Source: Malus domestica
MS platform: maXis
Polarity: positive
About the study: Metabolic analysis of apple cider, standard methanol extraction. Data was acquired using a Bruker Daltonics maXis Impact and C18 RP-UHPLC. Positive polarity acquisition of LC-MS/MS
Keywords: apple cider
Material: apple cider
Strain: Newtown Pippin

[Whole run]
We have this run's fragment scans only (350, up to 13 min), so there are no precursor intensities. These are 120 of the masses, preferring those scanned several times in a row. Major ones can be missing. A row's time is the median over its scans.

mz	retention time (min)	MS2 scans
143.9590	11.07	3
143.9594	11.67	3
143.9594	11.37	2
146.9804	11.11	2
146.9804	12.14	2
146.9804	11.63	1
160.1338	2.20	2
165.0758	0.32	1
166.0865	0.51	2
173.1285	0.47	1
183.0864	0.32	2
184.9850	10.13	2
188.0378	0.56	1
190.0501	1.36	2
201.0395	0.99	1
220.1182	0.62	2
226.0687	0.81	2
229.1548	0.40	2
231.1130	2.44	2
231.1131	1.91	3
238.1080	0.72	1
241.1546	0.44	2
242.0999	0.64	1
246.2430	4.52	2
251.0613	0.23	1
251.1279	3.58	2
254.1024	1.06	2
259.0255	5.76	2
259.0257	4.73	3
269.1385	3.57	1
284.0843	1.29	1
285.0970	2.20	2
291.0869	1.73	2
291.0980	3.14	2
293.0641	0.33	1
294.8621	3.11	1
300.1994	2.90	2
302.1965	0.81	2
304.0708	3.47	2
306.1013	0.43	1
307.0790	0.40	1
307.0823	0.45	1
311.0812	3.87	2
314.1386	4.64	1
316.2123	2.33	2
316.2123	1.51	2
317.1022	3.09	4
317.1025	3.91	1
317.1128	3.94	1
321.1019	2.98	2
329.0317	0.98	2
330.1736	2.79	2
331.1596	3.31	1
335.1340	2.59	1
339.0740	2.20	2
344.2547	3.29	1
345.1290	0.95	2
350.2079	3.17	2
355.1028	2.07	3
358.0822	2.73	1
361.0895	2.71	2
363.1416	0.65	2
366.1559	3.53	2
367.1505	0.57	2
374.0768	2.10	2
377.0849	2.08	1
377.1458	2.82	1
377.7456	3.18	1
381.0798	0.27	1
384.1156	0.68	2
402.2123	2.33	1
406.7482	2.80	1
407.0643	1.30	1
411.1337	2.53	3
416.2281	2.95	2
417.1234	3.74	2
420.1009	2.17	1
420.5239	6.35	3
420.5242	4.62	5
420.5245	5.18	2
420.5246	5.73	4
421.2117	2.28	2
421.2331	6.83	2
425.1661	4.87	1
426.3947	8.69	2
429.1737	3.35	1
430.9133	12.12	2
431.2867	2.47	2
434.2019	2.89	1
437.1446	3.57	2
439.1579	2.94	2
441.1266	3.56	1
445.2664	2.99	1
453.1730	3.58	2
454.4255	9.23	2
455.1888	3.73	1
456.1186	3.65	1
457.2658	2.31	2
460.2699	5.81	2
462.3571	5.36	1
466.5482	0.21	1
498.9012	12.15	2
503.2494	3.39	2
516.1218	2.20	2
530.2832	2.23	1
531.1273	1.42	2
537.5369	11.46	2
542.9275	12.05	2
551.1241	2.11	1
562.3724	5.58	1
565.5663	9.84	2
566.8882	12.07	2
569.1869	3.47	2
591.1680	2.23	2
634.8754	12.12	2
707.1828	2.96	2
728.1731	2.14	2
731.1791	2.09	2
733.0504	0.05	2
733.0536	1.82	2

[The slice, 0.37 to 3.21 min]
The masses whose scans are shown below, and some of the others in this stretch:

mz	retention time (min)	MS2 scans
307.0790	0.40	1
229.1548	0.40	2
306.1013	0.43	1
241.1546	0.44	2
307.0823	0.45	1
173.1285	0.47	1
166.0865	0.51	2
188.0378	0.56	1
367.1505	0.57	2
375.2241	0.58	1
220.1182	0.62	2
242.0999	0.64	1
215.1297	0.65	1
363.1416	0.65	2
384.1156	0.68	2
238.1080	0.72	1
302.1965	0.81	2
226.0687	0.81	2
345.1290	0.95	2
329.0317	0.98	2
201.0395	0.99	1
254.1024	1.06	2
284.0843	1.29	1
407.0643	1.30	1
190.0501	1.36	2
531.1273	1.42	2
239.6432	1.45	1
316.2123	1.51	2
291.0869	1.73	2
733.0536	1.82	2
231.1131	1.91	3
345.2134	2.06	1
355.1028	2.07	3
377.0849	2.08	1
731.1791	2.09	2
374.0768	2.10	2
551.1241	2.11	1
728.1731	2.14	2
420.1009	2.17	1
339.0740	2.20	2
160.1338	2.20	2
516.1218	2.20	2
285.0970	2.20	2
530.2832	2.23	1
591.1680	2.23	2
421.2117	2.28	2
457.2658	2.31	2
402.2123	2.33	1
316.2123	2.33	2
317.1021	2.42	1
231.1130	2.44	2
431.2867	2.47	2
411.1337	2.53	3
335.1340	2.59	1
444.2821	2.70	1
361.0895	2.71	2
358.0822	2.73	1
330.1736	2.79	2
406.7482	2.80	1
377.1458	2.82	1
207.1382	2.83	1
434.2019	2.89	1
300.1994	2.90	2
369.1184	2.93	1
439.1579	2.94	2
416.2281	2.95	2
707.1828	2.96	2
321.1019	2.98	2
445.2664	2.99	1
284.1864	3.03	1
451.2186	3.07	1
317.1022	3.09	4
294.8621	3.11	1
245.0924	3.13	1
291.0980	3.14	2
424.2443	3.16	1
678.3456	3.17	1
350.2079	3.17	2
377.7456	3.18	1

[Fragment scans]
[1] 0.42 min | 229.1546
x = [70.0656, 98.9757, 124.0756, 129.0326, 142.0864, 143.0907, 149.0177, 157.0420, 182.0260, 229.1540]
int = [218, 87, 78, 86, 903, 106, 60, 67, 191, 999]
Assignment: Assigned product ions: 142.0864 C7H12NO2+, 124.0756 C7H10NO+, 70.0656 C4H8N+. Tentatively Tmap, CC(C(=O)N1CCCC1C(=O)[O-])[N+](C)(C)C (C11H21N2O3, [M]+).
Candidates for C11H20N2O3 [M]+, with the chance of each:
Tmap, CC(C(=O)N1CCCC1C(=O)[O-])[N+](C)(C)C (62%)
other (38%)

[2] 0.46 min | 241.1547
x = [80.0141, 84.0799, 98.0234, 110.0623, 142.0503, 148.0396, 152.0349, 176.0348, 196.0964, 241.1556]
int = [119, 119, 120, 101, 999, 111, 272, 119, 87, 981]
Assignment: Best ion formula, uncertain: C12H21N2O3+. A better scan would help confirm this.

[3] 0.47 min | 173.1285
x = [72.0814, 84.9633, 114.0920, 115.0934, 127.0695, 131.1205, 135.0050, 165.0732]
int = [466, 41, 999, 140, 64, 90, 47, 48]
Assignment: Assigned ions: 114.0920 C6H12NO+, 72.0814 C4H10N+. Likely formula C8H16N2O2 ([M+H]+, ion C8H17N2O2+).
Candidates for C8H16N2O2 [M+H]+, with the chance of each:
N-(4-acetamidobutyl)acetamide, CC(=O)NCCCCNC(C)=O (26%)
other (74%)

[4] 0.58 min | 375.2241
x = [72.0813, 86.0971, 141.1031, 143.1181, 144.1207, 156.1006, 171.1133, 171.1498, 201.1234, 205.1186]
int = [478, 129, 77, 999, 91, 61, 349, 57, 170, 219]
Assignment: Fragments: 143.1181 C7H15N2O+, 72.0813 C4H10N+. Likely formula C16H30N4O6 ([M+H]+, ion C16H31N4O6+). Class: Polypeptides.

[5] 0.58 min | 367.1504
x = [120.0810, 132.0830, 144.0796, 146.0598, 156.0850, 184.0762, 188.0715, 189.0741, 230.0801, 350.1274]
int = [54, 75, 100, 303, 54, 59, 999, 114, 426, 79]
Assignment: [M+H]+ of C17H22N2O7; a weak lead is 1-beta-D-Glucopyranosyl-L-tryptophan, NC(Cc1cn(C2OC(CO)C(O)C(O)C2O)c2ccccc12)C(=O)O or something close to it. A better scan would help confirm this.
Candidates for C17H22N2O7 [M+H]+, with the chance of each:
1-beta-D-Glucopyranosyl-L-tryptophan, NC(Cc1cn(C2OC(CO)C(O)C(O)C2O)c2ccccc12)C(=O)O (16%)
Tryptophan 2-C-mannoside, NC(Cc1c(C2OC(CO)C(O)C(O)C2O)[nH]c2ccccc12)C(=O)O (7%)
other (77%)

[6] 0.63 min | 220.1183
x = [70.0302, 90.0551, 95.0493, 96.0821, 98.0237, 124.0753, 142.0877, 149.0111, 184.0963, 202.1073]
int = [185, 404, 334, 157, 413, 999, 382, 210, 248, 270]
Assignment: Tentatively pantothenic acid, CC(C)(CO)C(O)C(=O)NCCC(=O)O (C9H17NO5, [M+H]+). A better scan would help confirm this.
Candidates for C9H17NO5 [M+H]+, with the chance of each:
pantothenic acid, CC(C)(CO)C(O)C(=O)NCCC(=O)O (61%)
3-[(3,5-dihydroxy-3-methylpentanoyl)amino]propanoic acid, CC(O)(CCO)CC(=O)NCCC(=O)O (8%)
3-[(2,4-dihydroxy-4-methylpentanoyl)amino]propanoic acid, CC(C)(O)CC(O)C(=O)NCCC(=O)O (4%)
3-[(2,5-dihydroxy-4-methylpentanoyl)amino]propanoic acid, CC(CO)CC(O)C(=O)NCCC(=O)O (4%)
other (23%)

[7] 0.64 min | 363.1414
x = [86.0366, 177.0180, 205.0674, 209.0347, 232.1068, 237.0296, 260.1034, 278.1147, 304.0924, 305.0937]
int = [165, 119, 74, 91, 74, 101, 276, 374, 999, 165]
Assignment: No confident match or formula.

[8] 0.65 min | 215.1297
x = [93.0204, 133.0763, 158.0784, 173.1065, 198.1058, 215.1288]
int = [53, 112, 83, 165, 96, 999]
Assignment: The ion is C12H15N4+. A better scan would help confirm this.

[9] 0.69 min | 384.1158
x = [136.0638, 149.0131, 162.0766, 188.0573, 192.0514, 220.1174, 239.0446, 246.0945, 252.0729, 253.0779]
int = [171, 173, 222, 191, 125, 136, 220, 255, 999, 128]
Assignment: Losses: C5H8O4 (an anhydropentose) to 252.0729. C14H17N5O8, [M+H]+: S-N6-succinyladenosine or an isomer (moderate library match). O=C(O)CC(Nc1ncnc2c1ncn2C1OC(CO)C(O)C1O)C(=O)O. Belongs to Nucleosides, nucleotides, and analogues > Purine nucleosides.

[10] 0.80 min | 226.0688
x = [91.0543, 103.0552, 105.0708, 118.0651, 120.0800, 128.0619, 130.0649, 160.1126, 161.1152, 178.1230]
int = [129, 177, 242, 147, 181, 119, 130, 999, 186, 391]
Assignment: No annotation.

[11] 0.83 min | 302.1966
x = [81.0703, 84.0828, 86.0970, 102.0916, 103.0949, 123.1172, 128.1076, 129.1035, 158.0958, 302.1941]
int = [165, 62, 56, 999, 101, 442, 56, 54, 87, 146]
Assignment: Peaks explained: 123.1172 C9H15+, 102.0916 C5H12NO+, 81.0703 C6H9+. Tentatively CC1(C)CC(OC(=O)CCC(=O)O)CC(C)(C)N1CCO (C15H27NO5, [M+H]+).
Candidates for C15H27NO5 [M+H]+, with the chance of each:
CC1(C)CC(OC(=O)CCC(=O)O)CC(C)(C)N1CCO (64%)
CC1(C)CC(O)CC(C)(C)N1CCOC(=O)CCC(=O)O (5%)
CCON1C(C)(C)CC(OC(=O)CCC(=O)O)CC1(C)C (4%)
CC(O)N1C(C)(C)CC(OC(=O)CCC(=O)O)CC1(C)C (3%)
other (24%)

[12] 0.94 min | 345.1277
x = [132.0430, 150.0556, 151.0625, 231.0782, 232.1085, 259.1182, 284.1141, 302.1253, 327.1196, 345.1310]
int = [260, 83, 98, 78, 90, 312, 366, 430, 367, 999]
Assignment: Unassigned.

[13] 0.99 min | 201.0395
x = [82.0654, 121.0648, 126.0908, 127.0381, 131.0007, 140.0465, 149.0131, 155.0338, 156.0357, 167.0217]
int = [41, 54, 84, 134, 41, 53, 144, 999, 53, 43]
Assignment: Assigned product ions: 155.0338 C7H7O4+, 127.0381 C6H7O3+. Likely formula C8H8O6 ([M+H]+, ion C8H9O6+).
Candidates for C8H8O6 [M+H]+, with the chance of each:
Cc1cc(=O)c(O)c(C(O)C(=O)O)o1 (in silico) (7%)
other (93%)

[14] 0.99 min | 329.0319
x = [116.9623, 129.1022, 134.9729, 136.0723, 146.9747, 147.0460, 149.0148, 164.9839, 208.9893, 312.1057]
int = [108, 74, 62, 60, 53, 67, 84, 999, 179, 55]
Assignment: Likely inorganic or metal-containing ion.

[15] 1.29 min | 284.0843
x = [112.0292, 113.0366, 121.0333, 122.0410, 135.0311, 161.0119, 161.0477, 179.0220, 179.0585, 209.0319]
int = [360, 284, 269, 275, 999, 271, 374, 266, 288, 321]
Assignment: No annotation.

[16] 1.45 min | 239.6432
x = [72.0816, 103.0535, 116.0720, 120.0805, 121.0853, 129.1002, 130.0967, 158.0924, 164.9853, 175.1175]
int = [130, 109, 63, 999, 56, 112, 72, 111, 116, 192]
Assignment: Not annotated.

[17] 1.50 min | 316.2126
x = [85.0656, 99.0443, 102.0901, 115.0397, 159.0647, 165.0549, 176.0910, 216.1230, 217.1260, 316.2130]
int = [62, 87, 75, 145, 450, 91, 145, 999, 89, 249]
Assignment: Assigned ions: 216.1230 C10H18NO4+, 176.0910 C7H14NO4+, 159.0647 C7H11O4+, 115.0397 C5H7O3+. Tentatively COC(=O)CCC(=O)OCCN1C(C)(C)CC(O)CC1(C)C (C16H29NO5, [M+H]+).
Candidates for C16H29NO5 [M+H]+, with the chance of each:
COC(=O)CCC(=O)OCCN1C(C)(C)CC(O)CC1(C)C (64%)
C=C(CC(=O)OC)OOCCN1C(C)(C)CC(O)CC1(C)C (6%)
COC(=O)CCC(=O)OCCN1C(C)(C)CCC(O)C1(C)C (3%)
other (27%)

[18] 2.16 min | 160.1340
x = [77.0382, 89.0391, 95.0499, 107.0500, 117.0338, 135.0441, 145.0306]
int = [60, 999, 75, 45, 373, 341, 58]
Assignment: Best ion formula, uncertain: C8H18NO2+. Some main peaks are unassigned, so the spectrum may be mixed.

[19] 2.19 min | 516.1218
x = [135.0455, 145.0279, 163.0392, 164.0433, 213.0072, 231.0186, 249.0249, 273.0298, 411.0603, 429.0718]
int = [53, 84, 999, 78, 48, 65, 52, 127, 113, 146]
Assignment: Assigned ions: 429.0718 C12H18FN4O10S+, 145.0279 C9H5O2+, 135.0455 C5H8FO3+. Best formula C16H23F2N5O10S as [M+H]+; not identified further.

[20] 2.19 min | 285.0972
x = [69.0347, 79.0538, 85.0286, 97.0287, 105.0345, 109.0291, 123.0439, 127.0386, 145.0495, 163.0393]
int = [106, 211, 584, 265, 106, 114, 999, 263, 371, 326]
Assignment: Fragment formulas: 145.0495 C6H9O4+, 123.0439 C7H7O2+, 97.0287 C5H5O2+, 85.0286 C4H5O2+. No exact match. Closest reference: 4,6-O-Benzylidene-D-glucopyranose, OC1OC2COC(c3ccccc3)OC2C(O)C1O ([M+H]+ 269.1020), shifted by +15.9949 (+O). (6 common, 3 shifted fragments) That gives C13H16O7 ([M+H]+). Treat the relationship as a lead only.

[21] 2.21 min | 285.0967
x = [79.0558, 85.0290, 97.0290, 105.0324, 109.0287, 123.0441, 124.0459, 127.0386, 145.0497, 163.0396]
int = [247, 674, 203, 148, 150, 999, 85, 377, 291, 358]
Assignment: Peaks explained: 163.0396 C9H7O3+, 127.0386 C6H7O3+, 123.0441 C7H7O2+, 85.0290 C4H5O2+. [M+H]+ of C13H16O7; probably Benzoyl-beta-D-glucoside, O=C(OC1OC(CO)C(O)C(O)C1O)c1ccccc1 or a near isomer. Class: Organooxygen compounds.

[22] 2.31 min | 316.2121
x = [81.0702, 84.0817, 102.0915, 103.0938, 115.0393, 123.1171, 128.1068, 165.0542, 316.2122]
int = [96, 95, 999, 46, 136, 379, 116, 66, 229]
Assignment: Fragment formulas: 128.1068 C7H14NO+, 123.1171 C9H15+, 115.0393 C5H7O3+, 102.0915 C5H12NO+. Likely formula C16H29NO5 ([M+H]+, ion C16H30NO5+). Class: Fatty Acyls.
Candidates for C16H29NO5 [M+H]+, with the chance of each:
COC(=O)CCC(=O)OCCN1C(C)(C)CC(O)CC1(C)C (11%)
CC1(C)CC(OC(=O)CCCC(=O)O)CC(C)(C)N1CCO (in silico) (3%)
COC(=O)CCC(=O)OC1CC(C)(C)N(CCO)C(C)(C)C1 (in silico) (3%)
other (83%)

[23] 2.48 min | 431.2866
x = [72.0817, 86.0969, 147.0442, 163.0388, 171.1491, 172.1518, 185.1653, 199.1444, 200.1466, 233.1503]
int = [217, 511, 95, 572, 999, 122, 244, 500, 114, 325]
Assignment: Peaks explained: 171.1491 C9H19N2O+, 163.0388 C9H7O3+, 86.0969 C5H12N+. Likely formula C20H38N4O6 ([M+H]+, ion C20H39N4O6+).
Candidates for C20H38N4O6 [M+H]+, with the chance of each:
CC(C)CC(NC(=O)C(NC(=O)C(N)C(C)C)C(C)C)C(=O)NC(C(=O)O)C(C)O (in silico) (8%)
CCC(C)C(NC(=O)C(NC(=O)C(N)C(C)C)C(C)C)C(=O)NC(C(=O)O)C(C)O (in silico) (5%)
other (87%)

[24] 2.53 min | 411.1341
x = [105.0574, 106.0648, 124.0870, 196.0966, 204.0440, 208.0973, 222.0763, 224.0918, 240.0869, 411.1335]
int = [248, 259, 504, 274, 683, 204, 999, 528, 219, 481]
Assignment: Likely formula C17H22N4O6S ([M+H]+, ion C17H23N4O6S+).
Candidates for C17H22N4O6S [M+H]+, with the chance of each:
Cc1cc(C)nc(NS(=O)(=O)c2ccc(NCC(=O)C(O)C(O)CO)cc2)n1 (in silico) (11%)
other (89%)

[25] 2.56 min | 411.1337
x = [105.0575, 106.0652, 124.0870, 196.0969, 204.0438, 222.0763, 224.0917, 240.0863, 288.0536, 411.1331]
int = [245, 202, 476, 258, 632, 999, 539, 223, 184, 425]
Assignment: Peaks explained: 224.0917 C11H14NO4+, 222.0763 C11H12NO4+. Likely formula C17H22N4O6S ([M+H]+, ion C17H23N4O6S+).
Candidates for C17H22N4O6S [M+H]+, with the chance of each:
Cc1cc(C)nc(NS(=O)(=O)c2ccc(NCC(=O)C(O)C(O)CO)cc2)n1 (in silico) (11%)
other (89%)

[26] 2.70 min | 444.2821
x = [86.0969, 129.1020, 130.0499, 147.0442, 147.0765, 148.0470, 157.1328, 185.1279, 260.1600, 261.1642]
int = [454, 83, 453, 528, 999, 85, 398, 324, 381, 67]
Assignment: Fragment formulas: 147.0765 C5H11N2O3+, 147.0442 C9H7O2+. Likely formula C20H37N5O6 ([M+H]+, ion C20H38N5O6+).

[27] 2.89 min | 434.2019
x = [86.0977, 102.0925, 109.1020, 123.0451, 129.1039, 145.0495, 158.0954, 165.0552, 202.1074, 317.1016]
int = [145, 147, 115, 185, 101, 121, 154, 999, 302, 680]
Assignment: Fragments: 317.1016 C17H17O6+, 202.1074 C9H16NO4+, 165.0552 C9H9O3+. The ion is C19H32NO10+.

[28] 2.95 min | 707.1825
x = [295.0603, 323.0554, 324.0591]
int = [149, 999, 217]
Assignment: Assigned product ions: 323.0554 C18H11O6+, 295.0603 C17H11O5+. Best ion formula, uncertain: C32H35O18+.

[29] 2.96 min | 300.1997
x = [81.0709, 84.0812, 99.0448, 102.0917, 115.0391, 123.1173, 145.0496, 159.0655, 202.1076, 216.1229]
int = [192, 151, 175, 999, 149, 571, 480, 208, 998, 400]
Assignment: Probably not a sample metabolite as such: magnesium adduct ion, MgC12H31NO4Na+.

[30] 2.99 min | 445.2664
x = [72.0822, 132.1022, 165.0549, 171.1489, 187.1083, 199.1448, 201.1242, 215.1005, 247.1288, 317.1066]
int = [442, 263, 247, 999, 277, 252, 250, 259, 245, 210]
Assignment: Assigned product ions: 201.1242 C9H17N2O3+, 199.1448 C10H19N2O2+, 187.1083 C8H15N2O3+, 171.1489 C9H19N2O+, 165.0549 C9H9O3+, 132.1022 C6H14NO2+. Likely formula C20H36N4O7 ([M+H]+, ion C20H37N4O7+).
Candidates for C20H36N4O7 [M+H]+, with the chance of each:
CC(C)CC(NC(=O)C(CC(=O)O)NC(=O)C(NC(=O)C(N)C(C)C)C(C)C)C(=O)O (in silico) (16%)
CCC(C)C(NC(=O)C(CC(=O)O)NC(=O)C(NC(=O)C(N)C(C)C)C(C)C)C(=O)O (in silico) (5%)
other (79%)

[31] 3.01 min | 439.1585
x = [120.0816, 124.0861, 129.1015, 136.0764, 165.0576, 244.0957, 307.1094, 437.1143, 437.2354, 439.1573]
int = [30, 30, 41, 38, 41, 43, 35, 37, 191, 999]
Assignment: Fragments with one fitting formula: 136.0764 C8H10NO+, 120.0816 C8H10N+. Commonly read as 136.0764 (tyrosine immonium), 120.0816 (phenylalanine immonium), though other structures fit.

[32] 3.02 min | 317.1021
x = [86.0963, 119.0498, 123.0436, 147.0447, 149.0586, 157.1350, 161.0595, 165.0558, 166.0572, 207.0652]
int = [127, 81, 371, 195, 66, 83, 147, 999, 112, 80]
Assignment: Fragments with one fitting formula: 86.0963 C5H12N+.

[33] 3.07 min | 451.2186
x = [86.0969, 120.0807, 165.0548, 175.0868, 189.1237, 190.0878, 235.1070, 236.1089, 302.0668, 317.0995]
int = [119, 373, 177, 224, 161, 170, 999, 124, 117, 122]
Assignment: Fragment formulas: 235.1070 C12H15N2O3+, 120.0807 C8H10N+. Likely formula C21H30N4O7 ([M+H]+, ion C21H31N4O7+). Class: Polypeptides.
Candidates for C21H30N4O7 [M+H]+, with the chance of each:
CC(C)CC(NC(=O)C(Cc1ccccc1)NC(=O)C(N)CC(=O)O)C(=O)NCC(=O)O (in silico) (8%)
CCC(C)C(NC(=O)C(Cc1ccccc1)NC(=O)C(N)CC(=O)O)C(=O)NCC(=O)O (in silico) (4%)
other (88%)

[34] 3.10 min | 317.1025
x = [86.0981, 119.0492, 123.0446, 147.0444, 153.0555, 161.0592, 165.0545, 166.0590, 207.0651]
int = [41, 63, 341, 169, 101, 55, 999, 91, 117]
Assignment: Assigned product ions: 165.0545 C9H9O3+, 123.0446 C7H7O2+. Likely formula C17H16O6 ([M+H]+, ion C17H17O6+).

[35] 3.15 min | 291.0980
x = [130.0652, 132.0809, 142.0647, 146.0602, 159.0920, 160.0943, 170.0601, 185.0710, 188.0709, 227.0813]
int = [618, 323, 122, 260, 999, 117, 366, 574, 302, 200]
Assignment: Assigned ions: 185.0710 C11H9N2O+, 170.0601 C11H8NO+, 159.0920 C10H11N2+, 130.0652 C9H8N+. Tentatively Malonyltryptophan, O=C(O)CC(=O)NC(Cc1c[nH]c2ccccc12)C(=O)O (C14H14N2O5, [M+H]+). Class: Carboxylic acids and derivatives.
Candidates for C14H14N2O5 [M+H]+, with the chance of each:
Malonyltryptophan, O=C(O)CC(=O)NC(Cc1c[nH]c2ccccc12)C(=O)O (66%)
other (34%)

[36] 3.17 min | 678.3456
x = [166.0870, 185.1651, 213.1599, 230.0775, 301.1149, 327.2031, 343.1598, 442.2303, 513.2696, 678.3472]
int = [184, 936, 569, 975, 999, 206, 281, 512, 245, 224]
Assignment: Assigned ions: 301.1149 C11H17N4O6+, 230.0775 C8H12N3O5+, 185.1651 C10H21N2O+. Likely formula C31H47N7O10 ([M+H]+, ion C31H48N7O10+). Class: Carboxylic acids and derivatives.

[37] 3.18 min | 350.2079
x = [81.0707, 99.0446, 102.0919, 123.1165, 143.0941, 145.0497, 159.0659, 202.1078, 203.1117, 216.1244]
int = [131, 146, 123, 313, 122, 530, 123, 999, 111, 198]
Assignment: Likely formula C18H27N3O4 ([M+H]+, ion C18H28N3O4+). A better scan would help confirm this.

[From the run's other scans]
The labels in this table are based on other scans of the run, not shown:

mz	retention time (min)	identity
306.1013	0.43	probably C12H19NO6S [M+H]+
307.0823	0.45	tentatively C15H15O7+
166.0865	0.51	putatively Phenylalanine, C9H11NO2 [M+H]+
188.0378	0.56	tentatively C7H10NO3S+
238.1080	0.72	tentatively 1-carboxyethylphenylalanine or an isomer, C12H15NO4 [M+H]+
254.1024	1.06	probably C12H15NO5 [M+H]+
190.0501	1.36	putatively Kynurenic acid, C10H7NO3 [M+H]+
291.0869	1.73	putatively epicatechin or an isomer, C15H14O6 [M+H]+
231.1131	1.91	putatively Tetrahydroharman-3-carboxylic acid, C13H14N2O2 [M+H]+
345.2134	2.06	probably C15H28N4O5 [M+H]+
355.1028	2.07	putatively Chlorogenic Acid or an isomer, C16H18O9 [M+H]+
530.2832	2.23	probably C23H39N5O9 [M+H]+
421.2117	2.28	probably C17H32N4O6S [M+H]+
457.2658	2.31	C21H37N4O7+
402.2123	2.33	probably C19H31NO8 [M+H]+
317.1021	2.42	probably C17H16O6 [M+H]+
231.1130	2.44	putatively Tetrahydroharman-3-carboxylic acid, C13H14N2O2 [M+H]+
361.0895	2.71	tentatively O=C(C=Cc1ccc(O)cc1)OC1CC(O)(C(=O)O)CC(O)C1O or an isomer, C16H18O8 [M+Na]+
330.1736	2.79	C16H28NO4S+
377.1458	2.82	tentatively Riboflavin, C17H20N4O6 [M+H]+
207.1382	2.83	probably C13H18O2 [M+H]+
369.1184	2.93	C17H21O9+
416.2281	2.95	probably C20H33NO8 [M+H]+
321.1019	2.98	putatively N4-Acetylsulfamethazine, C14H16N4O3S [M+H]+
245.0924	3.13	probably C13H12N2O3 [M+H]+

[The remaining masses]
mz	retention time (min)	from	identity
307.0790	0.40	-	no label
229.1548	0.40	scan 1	tentatively Tmap, C11H21N2O3 [M]+
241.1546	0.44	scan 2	tentatively C12H21N2O3+
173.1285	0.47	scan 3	probably C8H16N2O2 [M+H]+
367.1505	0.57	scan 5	tentatively 1-beta-D-Glucopyranosyl-L-tryptophan or an isomer, C17H22N2O7 [M+H]+
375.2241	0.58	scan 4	probably C16H30N4O6 [M+H]+
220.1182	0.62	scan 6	tentatively pantothenic acid, C9H17NO5 [M+H]+
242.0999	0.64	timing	probably [M+Na]+ of the molecule that gives 220.1182 (tentatively pantothenic acid)
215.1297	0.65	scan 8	probably C12H15N4+
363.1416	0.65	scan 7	no label
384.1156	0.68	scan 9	tentatively S-N6-succinyladenosine or an isomer, C14H17N5O8 [M+H]+
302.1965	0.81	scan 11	tentatively CC1(C)CC(OC(=O)CCC(=O)O)CC(C)(C)N1CCO, C15H27NO5 [M+H]+, usually a lab contaminant
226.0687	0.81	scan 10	no label
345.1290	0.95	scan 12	no label
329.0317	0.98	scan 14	probably an inorganic or metal-containing ion
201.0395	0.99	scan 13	probably C8H8O6 [M+H]+
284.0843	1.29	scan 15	no label
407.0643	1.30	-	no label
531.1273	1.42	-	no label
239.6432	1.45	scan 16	no label
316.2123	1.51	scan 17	tentatively COC(=O)CCC(=O)OCCN1C(C)(C)CC(O)CC1(C)C, C16H29NO5 [M+H]+, usually a lab contaminant
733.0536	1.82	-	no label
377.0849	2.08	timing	probably [M+Na]+ of the molecule that gives 355.1028 (putatively Chlorogenic Acid or an isomer)
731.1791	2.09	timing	probably [2M+Na]+ of the molecule that gives 355.1028 (putatively Chlorogenic Acid or an isomer)
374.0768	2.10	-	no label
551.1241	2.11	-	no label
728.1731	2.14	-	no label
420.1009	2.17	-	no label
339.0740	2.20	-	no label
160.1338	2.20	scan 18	tentatively C8H18NO2+ (the spectrum may be mixed)
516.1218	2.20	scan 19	probably C16H23F2N5O10S [M+H]+
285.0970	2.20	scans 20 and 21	likely Benzoyl-beta-D-glucoside or an isomer, C13H16O7 [M+H]+
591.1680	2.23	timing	probably [2M+Na]+ of the molecule that gives 285.0970 (likely Benzoyl-beta-D-glucoside or an isomer)
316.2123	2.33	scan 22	probably C16H29NO5 [M+H]+
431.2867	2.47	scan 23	probably C20H38N4O6 [M+H]+
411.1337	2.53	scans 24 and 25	probably C17H22N4O6S [M+H]+
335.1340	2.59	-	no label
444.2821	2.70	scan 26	probably C20H37N5O6 [M+H]+
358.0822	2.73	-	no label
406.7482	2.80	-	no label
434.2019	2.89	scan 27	C19H32NO10+
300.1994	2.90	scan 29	probably a magnesium adduct ion
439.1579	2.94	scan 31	no label
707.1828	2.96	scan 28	tentatively C32H35O18+
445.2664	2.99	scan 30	probably C20H36N4O7 [M+H]+
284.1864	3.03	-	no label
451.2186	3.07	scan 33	probably C21H30N4O7 [M+H]+
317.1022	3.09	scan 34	probably C17H16O6 [M+H]+
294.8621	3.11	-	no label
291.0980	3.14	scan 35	tentatively Malonyltryptophan, C14H14N2O5 [M+H]+
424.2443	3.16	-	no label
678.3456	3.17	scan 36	probably C31H47N7O10 [M+H]+
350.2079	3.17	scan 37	probably C18H27N3O4 [M+H]+
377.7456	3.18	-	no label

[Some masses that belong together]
- At 0.62 min, 2 masses probably come from one molecule, tentatively pantothenic acid (C9H17NO5): 220.1182 [M+H]+ and 242.0999 [M+Na]+.
- At 2.07 min, 3 masses probably come from one molecule, putatively Chlorogenic Acid or an isomer (C16H18O9): 355.1028 [M+H]+, 377.0849 [M+Na]+ and 731.1791 [2M+Na]+.
- At 2.20 min, 2 masses probably come from one molecule, likely Benzoyl-beta-D-glucoside or an isomer (C13H16O7): 285.0970 [M+H]+ and 591.1680 [2M+Na]+.